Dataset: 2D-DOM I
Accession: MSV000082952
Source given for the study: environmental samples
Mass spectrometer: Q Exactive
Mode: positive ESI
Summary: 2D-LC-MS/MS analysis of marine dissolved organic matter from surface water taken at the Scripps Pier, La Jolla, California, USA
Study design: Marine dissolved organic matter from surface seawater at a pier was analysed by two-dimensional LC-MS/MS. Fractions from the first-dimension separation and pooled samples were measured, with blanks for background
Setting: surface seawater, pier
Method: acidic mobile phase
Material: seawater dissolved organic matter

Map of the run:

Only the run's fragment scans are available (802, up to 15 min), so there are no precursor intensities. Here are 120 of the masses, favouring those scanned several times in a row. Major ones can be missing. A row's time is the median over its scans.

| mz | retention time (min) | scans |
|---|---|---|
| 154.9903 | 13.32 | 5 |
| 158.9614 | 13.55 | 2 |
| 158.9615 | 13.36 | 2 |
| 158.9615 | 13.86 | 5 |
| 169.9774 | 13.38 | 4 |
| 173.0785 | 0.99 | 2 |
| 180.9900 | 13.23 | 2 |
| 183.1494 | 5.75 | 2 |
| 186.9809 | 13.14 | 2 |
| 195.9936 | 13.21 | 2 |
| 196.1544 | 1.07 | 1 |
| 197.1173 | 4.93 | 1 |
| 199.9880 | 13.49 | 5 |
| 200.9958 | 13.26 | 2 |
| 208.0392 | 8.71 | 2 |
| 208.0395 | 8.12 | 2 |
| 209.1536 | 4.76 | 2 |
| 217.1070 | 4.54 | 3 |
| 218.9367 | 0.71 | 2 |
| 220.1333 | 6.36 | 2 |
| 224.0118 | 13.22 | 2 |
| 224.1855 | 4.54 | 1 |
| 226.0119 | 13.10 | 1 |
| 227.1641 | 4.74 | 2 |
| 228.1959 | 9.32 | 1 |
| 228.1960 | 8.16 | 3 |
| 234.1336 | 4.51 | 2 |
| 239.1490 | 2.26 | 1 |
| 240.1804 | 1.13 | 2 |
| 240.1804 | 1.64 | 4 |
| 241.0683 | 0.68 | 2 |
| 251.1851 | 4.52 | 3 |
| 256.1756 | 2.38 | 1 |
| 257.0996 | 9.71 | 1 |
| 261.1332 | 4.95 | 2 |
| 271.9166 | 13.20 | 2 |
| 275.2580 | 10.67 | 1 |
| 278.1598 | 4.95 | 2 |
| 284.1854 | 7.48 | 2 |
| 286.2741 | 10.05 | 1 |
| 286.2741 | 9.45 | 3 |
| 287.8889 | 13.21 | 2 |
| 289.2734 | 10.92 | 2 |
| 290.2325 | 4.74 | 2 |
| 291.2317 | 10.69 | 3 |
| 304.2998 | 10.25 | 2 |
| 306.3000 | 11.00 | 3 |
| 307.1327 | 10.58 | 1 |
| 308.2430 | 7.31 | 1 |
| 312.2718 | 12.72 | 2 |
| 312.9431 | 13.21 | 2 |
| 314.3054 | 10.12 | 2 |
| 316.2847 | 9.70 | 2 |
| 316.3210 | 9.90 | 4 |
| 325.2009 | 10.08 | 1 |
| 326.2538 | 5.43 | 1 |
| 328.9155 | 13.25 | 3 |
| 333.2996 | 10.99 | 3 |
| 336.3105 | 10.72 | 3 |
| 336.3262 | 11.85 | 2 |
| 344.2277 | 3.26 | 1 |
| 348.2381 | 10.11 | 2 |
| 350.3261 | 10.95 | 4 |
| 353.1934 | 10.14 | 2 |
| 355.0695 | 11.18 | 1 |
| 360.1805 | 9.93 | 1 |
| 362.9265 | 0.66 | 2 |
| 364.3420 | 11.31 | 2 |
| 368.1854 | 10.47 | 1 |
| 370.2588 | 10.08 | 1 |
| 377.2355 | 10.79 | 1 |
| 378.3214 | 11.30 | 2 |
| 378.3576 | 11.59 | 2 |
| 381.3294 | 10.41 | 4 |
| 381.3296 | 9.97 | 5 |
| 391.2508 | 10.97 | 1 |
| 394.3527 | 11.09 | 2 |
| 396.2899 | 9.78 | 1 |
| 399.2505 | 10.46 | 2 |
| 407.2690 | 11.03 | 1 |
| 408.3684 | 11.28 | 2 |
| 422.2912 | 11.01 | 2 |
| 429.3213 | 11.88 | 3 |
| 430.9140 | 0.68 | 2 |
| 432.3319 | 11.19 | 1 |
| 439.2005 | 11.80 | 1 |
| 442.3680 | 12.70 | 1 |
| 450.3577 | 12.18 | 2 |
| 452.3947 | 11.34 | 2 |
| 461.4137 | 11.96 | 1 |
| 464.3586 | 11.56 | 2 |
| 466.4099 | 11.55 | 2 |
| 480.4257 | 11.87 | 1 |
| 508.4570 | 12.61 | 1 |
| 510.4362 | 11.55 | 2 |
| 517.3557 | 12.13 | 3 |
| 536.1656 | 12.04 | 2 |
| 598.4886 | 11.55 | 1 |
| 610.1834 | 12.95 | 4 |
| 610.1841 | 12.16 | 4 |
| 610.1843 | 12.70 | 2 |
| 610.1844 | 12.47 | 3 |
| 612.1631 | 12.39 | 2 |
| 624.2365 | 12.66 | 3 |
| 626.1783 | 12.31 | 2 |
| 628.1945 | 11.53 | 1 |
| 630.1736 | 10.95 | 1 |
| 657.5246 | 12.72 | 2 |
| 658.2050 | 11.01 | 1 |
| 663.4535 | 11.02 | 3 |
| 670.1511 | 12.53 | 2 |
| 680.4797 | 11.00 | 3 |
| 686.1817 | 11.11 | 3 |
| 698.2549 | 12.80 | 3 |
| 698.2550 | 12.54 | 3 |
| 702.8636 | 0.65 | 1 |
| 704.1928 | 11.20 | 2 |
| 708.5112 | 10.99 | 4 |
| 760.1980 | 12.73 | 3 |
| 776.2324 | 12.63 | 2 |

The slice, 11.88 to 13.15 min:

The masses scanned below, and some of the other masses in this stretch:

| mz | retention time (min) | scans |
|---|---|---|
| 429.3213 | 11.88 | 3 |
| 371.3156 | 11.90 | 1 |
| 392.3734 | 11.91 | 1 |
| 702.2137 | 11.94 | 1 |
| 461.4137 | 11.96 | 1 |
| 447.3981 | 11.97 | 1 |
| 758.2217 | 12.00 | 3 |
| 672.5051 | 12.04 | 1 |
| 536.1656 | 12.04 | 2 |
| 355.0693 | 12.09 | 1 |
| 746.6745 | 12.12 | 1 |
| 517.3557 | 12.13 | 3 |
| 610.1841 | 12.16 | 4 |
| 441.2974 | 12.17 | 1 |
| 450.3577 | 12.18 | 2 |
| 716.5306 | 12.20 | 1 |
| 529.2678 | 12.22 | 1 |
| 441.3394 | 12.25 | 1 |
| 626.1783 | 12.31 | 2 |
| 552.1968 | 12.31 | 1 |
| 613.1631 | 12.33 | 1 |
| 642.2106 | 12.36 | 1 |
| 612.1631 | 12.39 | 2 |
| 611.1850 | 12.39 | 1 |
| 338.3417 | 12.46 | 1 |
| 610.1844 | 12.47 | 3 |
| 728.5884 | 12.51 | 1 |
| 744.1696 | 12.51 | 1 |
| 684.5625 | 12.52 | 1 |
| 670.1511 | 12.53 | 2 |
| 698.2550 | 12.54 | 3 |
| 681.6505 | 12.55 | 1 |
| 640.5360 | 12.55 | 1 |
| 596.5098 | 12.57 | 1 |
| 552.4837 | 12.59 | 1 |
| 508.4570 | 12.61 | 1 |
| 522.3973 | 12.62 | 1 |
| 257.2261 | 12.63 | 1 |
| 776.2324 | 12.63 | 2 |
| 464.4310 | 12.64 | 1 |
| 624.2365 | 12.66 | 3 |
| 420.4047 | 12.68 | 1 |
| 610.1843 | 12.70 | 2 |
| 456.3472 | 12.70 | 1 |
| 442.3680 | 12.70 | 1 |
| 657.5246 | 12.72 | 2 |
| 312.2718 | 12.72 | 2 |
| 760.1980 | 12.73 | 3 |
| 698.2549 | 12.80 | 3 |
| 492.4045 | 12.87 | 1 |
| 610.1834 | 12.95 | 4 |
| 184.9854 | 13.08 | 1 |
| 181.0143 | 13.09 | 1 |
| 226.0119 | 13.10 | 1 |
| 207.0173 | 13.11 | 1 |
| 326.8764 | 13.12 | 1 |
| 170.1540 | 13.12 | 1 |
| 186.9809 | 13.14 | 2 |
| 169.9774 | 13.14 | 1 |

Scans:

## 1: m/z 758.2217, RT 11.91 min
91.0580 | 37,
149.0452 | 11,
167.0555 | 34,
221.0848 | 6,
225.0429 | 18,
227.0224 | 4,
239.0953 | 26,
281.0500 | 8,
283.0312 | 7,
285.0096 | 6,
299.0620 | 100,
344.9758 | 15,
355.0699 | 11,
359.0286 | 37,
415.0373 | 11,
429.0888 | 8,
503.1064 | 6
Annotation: Reads as siloxane background ion. (p = 0.95)

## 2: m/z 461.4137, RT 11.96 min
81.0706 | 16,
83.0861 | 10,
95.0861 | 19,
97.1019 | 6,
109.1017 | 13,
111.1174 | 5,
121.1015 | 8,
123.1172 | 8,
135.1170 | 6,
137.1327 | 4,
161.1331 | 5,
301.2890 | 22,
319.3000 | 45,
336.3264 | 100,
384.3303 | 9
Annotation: Low-mass fragments fit 161.1331 C12H17+, 135.1170 C10H15+, 123.1172 C9H15+, 121.1015 C9H13+, 109.1017 C8H13+, 97.1019 C7H13+, 95.0861 C7H11+, 83.0861 C6H11+, 81.0706 C6H9+.

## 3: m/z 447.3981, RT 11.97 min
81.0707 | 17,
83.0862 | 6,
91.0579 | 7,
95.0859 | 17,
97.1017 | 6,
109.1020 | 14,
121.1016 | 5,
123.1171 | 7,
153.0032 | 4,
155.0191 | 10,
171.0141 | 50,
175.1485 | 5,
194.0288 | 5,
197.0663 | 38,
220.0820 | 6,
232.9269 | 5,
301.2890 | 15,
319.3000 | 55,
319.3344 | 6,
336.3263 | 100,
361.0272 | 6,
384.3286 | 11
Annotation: Low-mass fragments fit 123.1171 C9H15+, 109.1020 C8H13+, 97.1017 C7H13+, 95.0859 C7H11+, 83.0862 C6H11+, 81.0707 C6H9+.

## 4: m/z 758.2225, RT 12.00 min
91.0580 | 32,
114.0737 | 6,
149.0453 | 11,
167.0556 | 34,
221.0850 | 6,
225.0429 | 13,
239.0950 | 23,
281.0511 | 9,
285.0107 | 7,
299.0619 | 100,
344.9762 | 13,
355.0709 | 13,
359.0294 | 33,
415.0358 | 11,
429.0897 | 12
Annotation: Reads as siloxane background ion. (p = 0.95)

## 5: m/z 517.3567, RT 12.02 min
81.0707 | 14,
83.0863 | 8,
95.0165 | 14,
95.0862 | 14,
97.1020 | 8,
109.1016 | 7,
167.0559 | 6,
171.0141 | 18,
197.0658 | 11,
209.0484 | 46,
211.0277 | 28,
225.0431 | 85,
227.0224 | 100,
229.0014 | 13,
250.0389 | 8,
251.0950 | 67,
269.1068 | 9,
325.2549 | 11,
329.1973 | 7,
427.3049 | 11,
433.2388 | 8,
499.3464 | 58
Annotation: Mass differences fit H2O to 499.3464. Low-mass fragments fit 109.1016 C8H13+, 97.1020 C7H13+, 95.0862 C7H11+, 83.0863 C6H11+, 81.0707 C6H9+.

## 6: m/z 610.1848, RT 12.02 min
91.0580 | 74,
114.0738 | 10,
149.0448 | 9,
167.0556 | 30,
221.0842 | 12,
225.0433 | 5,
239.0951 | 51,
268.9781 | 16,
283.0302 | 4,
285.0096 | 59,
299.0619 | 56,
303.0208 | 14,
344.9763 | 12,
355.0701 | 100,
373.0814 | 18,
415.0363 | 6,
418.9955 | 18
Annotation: Reads as siloxane background ion. (p = 0.95)

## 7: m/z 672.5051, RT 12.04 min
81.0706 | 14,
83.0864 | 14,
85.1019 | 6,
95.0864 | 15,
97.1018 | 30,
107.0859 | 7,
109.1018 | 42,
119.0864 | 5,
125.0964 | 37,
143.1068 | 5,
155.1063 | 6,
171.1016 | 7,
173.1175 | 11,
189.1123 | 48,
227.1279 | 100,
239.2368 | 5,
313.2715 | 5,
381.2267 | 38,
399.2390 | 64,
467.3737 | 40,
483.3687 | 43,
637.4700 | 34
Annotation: Best ion formula, uncertain: C37H70NO9+.
Peak formulas, by exact mass: m/z 81.0706 C6H9+; m/z 83.0864 C6H11+; m/z 85.1019 C6H13+; m/z 95.0864 C7H11+; m/z 97.1018 C7H13+; m/z 107.0859 C8H11+; m/z 109.1018 C8H13+; m/z 119.0864 C9H11+; m/z 125.0964 C8H13O+; m/z 143.1068 C8H15O2+; m/z 155.1063 C9H15O2+; m/z 171.1016 C9H15O3+; m/z 173.1175 C9H17O3+; m/z 189.1123 C9H17O4+; m/z 227.1279 C12H19O4+; m/z 239.2368 C16H31O+; m/z 399.2390 C21H35O7+; m/z 467.3737 C28H51O5+; m/z 483.3687 C28H51O6+; m/z 637.4700 C37H65O8+ (H2O + NH3 lost)

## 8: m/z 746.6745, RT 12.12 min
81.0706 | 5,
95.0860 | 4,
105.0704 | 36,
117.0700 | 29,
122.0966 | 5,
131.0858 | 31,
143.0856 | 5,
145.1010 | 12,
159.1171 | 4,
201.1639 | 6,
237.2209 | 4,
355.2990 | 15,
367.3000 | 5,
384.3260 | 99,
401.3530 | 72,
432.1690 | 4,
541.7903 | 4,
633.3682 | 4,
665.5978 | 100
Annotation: Low-mass fragments fit 145.1010 C11H13+, 143.0856 C11H11+, 131.0858 C10H11+, 122.0966 C8H12N+, 117.0700 C9H9+, 105.0704 C8H9+, 81.0706 C6H9+.

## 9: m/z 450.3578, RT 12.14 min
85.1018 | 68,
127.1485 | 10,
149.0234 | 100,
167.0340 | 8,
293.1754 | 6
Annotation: Low-mass fragments fit 127.1485 C9H19+, 85.1018 C6H13+.

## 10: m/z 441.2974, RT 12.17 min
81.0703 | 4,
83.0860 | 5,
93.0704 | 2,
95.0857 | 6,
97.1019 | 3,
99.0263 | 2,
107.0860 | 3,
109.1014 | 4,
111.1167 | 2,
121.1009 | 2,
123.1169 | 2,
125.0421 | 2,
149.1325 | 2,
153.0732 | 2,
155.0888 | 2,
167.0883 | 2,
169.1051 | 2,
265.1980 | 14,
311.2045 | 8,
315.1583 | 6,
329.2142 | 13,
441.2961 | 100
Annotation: Composition C26H42NaO4+; not identified further. (p = 0.97). Class: Benzene and substituted derivatives. Another ion of the same compound would help confirm this.
Peak formulas, by exact mass: m/z 81.0703 C6H9+; m/z 83.0860 C6H11+; m/z 93.0704 C7H9+; m/z 95.0857 C7H11+; m/z 97.1019 C7H13+; m/z 107.0860 C8H11+; m/z 109.1014 C8H13+; m/z 111.1167 C8H15+; m/z 121.1009 C9H13+; m/z 123.1169 C9H15+; m/z 149.1325 C11H17+; m/z 315.1583 C17H24NaO4+; m/z 441.2961 precursor

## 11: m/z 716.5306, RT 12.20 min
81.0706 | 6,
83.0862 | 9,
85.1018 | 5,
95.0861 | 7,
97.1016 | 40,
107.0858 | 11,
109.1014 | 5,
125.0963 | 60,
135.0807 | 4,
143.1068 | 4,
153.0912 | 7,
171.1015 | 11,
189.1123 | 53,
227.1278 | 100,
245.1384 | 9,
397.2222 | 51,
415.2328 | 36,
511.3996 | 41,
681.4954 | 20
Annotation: Best ion formula, uncertain: C39H74NO10+.
Peak formulas, by exact mass: m/z 81.0706 C6H9+; m/z 83.0862 C6H11+; m/z 85.1018 C6H13+; m/z 95.0861 C7H11+; m/z 97.1016 C7H13+; m/z 107.0858 C8H11+; m/z 109.1014 C8H13+; m/z 125.0963 C8H13O+; m/z 135.0807 C9H11O+; m/z 143.1068 C8H15O2+; m/z 153.0912 C9H13O2+; m/z 171.1015 C9H15O3+; m/z 189.1123 C9H17O4+; m/z 227.1278 C12H19O4+; m/z 245.1384 C12H21O5+; m/z 415.2328 C21H35O8+; m/z 511.3996 C30H55O6+; m/z 681.4954 C39H69O9+ (H2O + NH3 lost)

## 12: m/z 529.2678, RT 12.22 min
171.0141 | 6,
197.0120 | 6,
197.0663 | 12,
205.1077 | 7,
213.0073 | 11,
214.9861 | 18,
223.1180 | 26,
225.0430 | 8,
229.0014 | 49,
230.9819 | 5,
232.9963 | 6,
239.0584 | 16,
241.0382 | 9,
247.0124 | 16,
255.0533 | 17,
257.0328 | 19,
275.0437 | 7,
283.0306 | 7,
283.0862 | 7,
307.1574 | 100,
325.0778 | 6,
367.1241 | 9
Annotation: Formula candidates: C23H45O11S+ 0.84. Top candidate: [M+H]+ of C23H44O11S. If C23H45O11S+: peaks explained: 367.1241 C14H23O11+, 325.0778 C11H17O11+, 307.1574 C14H27O5S+, 283.0862 C10H19O7S+, 283.0306 C8H11O11+, 275.0437 C7H15O9S+, 257.0328 C7H13O8S+, 255.0533 C8H15O7S+, 247.0124 C5H11O9S+, 241.0382 C7H13O7S+, 239.0584 C8H15O6S+, 232.9963 C4H9O9S+, 230.9819 C4H7O9S+, 229.0014 C5H9O8S+, 225.0430 C7H13O6S+, 223.1180 C9H19O6+, 214.9861 C4H7O8S+, 213.0073 C5H9O7S+, 205.1077 C9H17O5+, 197.0663 C6H13O7+, 197.0120 C5H9O6S+.

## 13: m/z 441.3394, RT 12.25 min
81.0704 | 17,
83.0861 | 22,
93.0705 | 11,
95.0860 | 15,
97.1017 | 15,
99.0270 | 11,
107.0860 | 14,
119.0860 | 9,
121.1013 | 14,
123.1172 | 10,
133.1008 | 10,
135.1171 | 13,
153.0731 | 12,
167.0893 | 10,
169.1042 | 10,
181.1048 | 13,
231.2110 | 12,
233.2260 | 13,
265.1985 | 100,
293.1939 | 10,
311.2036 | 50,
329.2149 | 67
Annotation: Best ion formula, uncertain: C26H49O3S+. (p = 0.76).
Peak formulas, by exact mass: m/z 81.0704 C6H9+; m/z 83.0861 C6H11+; m/z 93.0705 C7H9+; m/z 95.0860 C7H11+; m/z 97.1017 C7H13+; m/z 99.0270 C5H7S+; m/z 107.0860 C8H11+; m/z 119.0860 C9H11+; m/z 121.1013 C9H13+; m/z 123.1172 C9H15+; m/z 133.1008 C10H13+; m/z 135.1171 C10H15+; m/z 153.0731 C9H13S+; m/z 167.0893 C10H15S+; m/z 169.1042 C10H17S+; m/z 181.1048 C11H17S+; m/z 231.2110 C17H27+; m/z 233.2260 C17H29+; m/z 265.1985 C17H29S+; m/z 311.2036 C18H31O2S+; m/z 329.2149 C18H33O3S+

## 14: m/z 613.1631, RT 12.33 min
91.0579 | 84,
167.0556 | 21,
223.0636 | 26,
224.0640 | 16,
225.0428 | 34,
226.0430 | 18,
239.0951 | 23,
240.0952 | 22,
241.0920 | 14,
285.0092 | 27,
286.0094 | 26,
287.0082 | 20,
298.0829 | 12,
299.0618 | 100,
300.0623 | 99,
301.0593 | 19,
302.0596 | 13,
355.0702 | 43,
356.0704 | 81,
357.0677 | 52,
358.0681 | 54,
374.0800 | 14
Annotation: Not annotated.

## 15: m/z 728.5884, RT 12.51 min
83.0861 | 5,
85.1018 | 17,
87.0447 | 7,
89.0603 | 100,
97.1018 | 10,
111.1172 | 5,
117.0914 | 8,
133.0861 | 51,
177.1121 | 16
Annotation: Tentatively CCCCCCCCCCCCCCCCCCOCCOCCOCCOCCOCCOCCOCCOCCOCCOCCO or a related isomer (C38H78O11, [M+NH4]+). (p = 0.53). Class: Organooxygen compounds.
Peak formulas, by exact mass: m/z 83.0861 C6H11+; m/z 85.1018 C6H13+; m/z 87.0447 C4H7O2+; m/z 97.1018 C7H13+; m/z 111.1172 C8H15+; m/z 117.0914 C6H13O2+

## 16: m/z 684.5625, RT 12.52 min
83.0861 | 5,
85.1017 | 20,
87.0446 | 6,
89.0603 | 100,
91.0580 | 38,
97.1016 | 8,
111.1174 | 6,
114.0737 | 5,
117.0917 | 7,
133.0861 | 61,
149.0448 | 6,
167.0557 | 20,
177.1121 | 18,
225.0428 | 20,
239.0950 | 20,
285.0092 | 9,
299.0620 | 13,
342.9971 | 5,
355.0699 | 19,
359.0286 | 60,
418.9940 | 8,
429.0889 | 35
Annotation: Tentatively CCCCCCCCCCCCCCCCCCOCCOCCOCCOCCOCCOCCOCCOCCOCCO or a related isomer (C36H74O10, [M+NH4]+). (p = 0.51). Class: Organooxygen compounds.
Possible structures for C36H74O10 [M+NH4]+ (probability): CCCCCCCCCCCCCCCCCCOCCOCCOCCOCCOCCOCCOCCOCCOCCO, p=0.37; none of these, p=0.63
Peak formulas, by exact mass: m/z 83.0861 C6H11+; m/z 85.1017 C6H13+; m/z 87.0446 C4H7O2+; m/z 97.1016 C7H13+; m/z 111.1174 C8H15+; m/z 117.0917 C6H13O2+; m/z 149.0448 C5H9O5+; m/z 167.0557 C5H11O6+

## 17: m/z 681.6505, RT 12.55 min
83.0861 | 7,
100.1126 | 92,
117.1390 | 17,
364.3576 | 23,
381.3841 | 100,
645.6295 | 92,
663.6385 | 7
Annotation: Tentatively CCCCCCC(O)CCCCCCCCCCC(=O)NCCCCCCNC(=O)CCCCCCCCCCC(O)CCCCCC or a related isomer (C42H84N2O4, [M+H]+). (p = 0.59). Class: Fatty Acyls.
Peak formulas, by exact mass: m/z 83.0861 C6H11+; m/z 100.1126 C6H14N+; m/z 117.1390 C6H17N2+; m/z 364.3576 C24H46NO+; m/z 381.3841 C24H49N2O+; m/z 645.6295 C42H81N2O2+ (2 H2O lost); m/z 663.6385 C42H83N2O3+ (H2O lost)

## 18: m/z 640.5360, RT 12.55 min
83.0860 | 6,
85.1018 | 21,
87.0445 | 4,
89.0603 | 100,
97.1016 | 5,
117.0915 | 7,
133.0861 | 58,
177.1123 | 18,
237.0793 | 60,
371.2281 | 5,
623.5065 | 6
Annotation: Tentatively CCCCCCCCCCCCCCCCCCOCCOCCOCCOCCOCCOCCOCCOCCO or a related isomer (C34H70O9, [M+NH4]+). (p = 0.64). Class: Organooxygen compounds.
Peak formulas, by exact mass: m/z 83.0860 C6H11+; m/z 85.1018 C6H13+; m/z 87.0445 C4H7O2+; m/z 97.1016 C7H13+; m/z 117.0915 C6H13O2+; m/z 371.2281 C16H35O9+

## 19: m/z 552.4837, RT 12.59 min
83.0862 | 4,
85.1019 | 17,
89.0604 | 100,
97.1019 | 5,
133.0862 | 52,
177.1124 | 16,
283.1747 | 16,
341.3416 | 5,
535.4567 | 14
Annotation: Tentatively CCCCCCCCCCCCCCCCCCOCCOCCOCCOCCOCCOCCO or a related isomer (C30H62O7, [M+NH4]+). (p = 0.64). Class: Organooxygen compounds.
Peak formulas, by exact mass: m/z 83.0862 C6H11+; m/z 85.1019 C6H13+; m/z 97.1019 C7H13+; m/z 283.1747 C12H27O7+; m/z 535.4567 C30H63O7+ (NH3 lost)

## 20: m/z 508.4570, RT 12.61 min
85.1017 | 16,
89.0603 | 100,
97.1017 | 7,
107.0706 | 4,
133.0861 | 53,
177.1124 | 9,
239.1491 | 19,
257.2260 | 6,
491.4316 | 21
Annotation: Tentatively 2-[2-[2-[2-(2-octadecoxyethoxy)ethoxy]ethoxy]ethoxy]ethanol, CCCCCCCCCCCCCCCCCCOCCOCCOCCOCCOCCO or a related isomer (C28H58O6, [M+NH4]+). (p = 0.60). Class: Organooxygen compounds.
Peak formulas, by exact mass: m/z 85.1017 C6H13+; m/z 97.1017 C7H13+; m/z 107.0706 C4H11O3+; m/z 239.1491 C10H23O6+; m/z 257.2260 C19H29+; m/z 491.4316 C28H59O6+ (NH3 lost)

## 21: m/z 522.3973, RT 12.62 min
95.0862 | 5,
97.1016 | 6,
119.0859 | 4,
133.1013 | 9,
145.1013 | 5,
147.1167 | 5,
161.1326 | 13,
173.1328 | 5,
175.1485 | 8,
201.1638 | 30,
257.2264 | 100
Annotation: Formula candidates: C31H56NO3S+ 0.41. Low-mass fragments fit 173.1328 C13H17+, 161.1326 C12H17+, 147.1167 C11H15+, 145.1013 C11H13+, 133.1013 C10H13+, 97.1016 C7H13+, 95.0862 C7H11+.

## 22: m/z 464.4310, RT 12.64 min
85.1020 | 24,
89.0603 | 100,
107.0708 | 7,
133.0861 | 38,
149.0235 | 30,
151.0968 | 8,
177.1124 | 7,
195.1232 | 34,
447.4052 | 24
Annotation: Tentatively 2-[2-[2-(2-octadecoxyethoxy)ethoxy]ethoxy]ethanol, CCCCCCCCCCCCCCCCCCOCCOCCOCCOCCO or a related isomer (C26H54O5, [M+NH4]+). (p = 0.68). Class: Organooxygen compounds.
Peak formulas, by exact mass: m/z 85.1020 C6H13+; m/z 107.0708 C4H11O3+; m/z 151.0968 C6H15O4+; m/z 195.1232 C8H19O5+; m/z 447.4052 C26H55O5+ (NH3 lost)

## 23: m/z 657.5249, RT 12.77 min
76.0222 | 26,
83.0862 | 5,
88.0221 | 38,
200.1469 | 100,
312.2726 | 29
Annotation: Formula candidates: C37H73N2O5S+ 0.15. Low-mass fragments fit 83.0862 C6H11+.

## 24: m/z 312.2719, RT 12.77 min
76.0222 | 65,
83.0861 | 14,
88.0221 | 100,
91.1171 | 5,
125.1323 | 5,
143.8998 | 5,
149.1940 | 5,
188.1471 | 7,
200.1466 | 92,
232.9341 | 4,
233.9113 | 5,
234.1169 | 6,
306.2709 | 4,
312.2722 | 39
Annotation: Best ion formula, uncertain: C19H38NS+. (p = 0.86).
Peak formulas, by exact mass: m/z 76.0222 C2H6NS+; m/z 83.0861 C6H11+; m/z 88.0221 C3H6NS+; m/z 125.1323 C9H17+; m/z 188.1471 C10H22NS+; m/z 200.1466 C11H22NS+; m/z 312.2722 precursor

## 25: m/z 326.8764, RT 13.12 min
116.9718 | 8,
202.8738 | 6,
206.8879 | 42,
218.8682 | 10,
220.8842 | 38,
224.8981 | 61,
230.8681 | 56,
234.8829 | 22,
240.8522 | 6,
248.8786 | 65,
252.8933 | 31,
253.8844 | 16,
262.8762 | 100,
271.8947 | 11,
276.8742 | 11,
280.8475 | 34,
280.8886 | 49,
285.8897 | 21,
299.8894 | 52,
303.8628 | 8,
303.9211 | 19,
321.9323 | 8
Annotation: Reads as inorganic or metal-containing ion. (p = 0.80)

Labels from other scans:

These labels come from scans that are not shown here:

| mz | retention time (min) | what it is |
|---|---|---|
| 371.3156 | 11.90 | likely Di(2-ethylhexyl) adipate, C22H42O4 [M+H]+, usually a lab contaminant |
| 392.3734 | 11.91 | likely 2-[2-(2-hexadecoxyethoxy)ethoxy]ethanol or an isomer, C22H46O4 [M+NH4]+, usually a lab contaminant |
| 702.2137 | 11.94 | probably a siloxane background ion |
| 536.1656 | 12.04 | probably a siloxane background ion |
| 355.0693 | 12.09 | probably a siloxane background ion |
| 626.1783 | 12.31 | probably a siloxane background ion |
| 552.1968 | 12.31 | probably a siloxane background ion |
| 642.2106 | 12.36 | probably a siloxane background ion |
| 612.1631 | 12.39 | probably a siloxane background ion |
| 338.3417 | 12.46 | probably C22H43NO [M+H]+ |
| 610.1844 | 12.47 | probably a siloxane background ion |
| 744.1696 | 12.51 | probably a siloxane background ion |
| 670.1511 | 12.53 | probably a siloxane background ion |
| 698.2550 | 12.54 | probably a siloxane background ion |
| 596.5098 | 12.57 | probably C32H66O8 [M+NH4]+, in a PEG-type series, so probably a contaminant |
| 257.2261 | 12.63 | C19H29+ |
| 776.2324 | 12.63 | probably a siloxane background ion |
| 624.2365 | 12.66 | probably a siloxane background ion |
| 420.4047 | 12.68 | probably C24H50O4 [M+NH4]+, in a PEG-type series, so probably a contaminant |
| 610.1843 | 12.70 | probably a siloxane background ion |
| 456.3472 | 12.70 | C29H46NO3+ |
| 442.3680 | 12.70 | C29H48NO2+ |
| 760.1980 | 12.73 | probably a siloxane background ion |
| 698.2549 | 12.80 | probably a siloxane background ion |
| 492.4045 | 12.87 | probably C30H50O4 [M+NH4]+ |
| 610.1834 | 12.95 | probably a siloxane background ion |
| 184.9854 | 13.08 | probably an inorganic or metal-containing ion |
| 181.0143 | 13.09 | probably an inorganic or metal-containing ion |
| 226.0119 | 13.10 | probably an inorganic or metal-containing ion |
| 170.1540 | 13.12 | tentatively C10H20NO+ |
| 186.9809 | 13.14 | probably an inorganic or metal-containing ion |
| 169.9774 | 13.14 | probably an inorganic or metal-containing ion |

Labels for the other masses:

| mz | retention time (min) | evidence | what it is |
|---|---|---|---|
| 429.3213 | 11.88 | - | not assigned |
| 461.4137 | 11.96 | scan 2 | not assigned |
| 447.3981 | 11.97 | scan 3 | not assigned |
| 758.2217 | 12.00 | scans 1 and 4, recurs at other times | probably a siloxane background ion (perhaps background, or a peak's tail) |
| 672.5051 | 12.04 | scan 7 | tentatively C37H70NO9+ |
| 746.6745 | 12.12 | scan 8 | not assigned |
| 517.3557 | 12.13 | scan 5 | not assigned |
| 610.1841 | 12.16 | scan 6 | probably a siloxane background ion |
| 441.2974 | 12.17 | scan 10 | probably C26H42NaO4+ |
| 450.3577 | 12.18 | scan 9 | not assigned |
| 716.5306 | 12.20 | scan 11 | tentatively C39H74NO10+ |
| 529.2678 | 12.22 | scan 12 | not assigned |
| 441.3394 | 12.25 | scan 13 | tentatively C26H49O3S+ |
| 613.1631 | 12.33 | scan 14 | not assigned |
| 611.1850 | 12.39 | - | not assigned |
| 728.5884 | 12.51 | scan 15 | tentatively CCCCCCCCCCCCCCCCCCOCCOCCOCCOCCOCCOCCOCCOCCOCCOCCO or an isomer, C38H78O11 [M+NH4]+, usually a lab contaminant |
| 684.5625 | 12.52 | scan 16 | tentatively CCCCCCCCCCCCCCCCCCOCCOCCOCCOCCOCCOCCOCCOCCOCCO or an isomer, C36H74O10 [M+NH4]+, usually a lab contaminant |
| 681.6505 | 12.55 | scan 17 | tentatively CCCCCCC(O)CCCCCCCCCCC(=O)NCCCCCCNC(=O)CCCCCCCCCCC(O)CCCCCC or an isomer, C42H84N2O4 [M+H]+, usually a lab contaminant |
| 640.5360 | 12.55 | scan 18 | tentatively CCCCCCCCCCCCCCCCCCOCCOCCOCCOCCOCCOCCOCCOCCO or an isomer, C34H70O9 [M+NH4]+, usually a lab contaminant |
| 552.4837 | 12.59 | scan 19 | tentatively CCCCCCCCCCCCCCCCCCOCCOCCOCCOCCOCCOCCO or an isomer, C30H62O7 [M+NH4]+, usually a lab contaminant |
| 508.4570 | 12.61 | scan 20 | tentatively 2-[2-[2-[2-(2-octadecoxyethoxy)ethoxy]ethoxy]ethoxy]ethanol or an isomer, C28H58O6 [M+NH4]+, usually a lab contaminant |
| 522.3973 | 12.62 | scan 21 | not assigned |
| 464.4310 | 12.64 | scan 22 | tentatively 2-[2-[2-(2-octadecoxyethoxy)ethoxy]ethoxy]ethanol or an isomer, C26H54O5 [M+NH4]+, usually a lab contaminant |
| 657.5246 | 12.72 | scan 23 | not assigned |
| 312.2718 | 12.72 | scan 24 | tentatively C19H38NS+ |
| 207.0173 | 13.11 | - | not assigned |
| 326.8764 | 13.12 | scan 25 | probably an inorganic or metal-containing ion |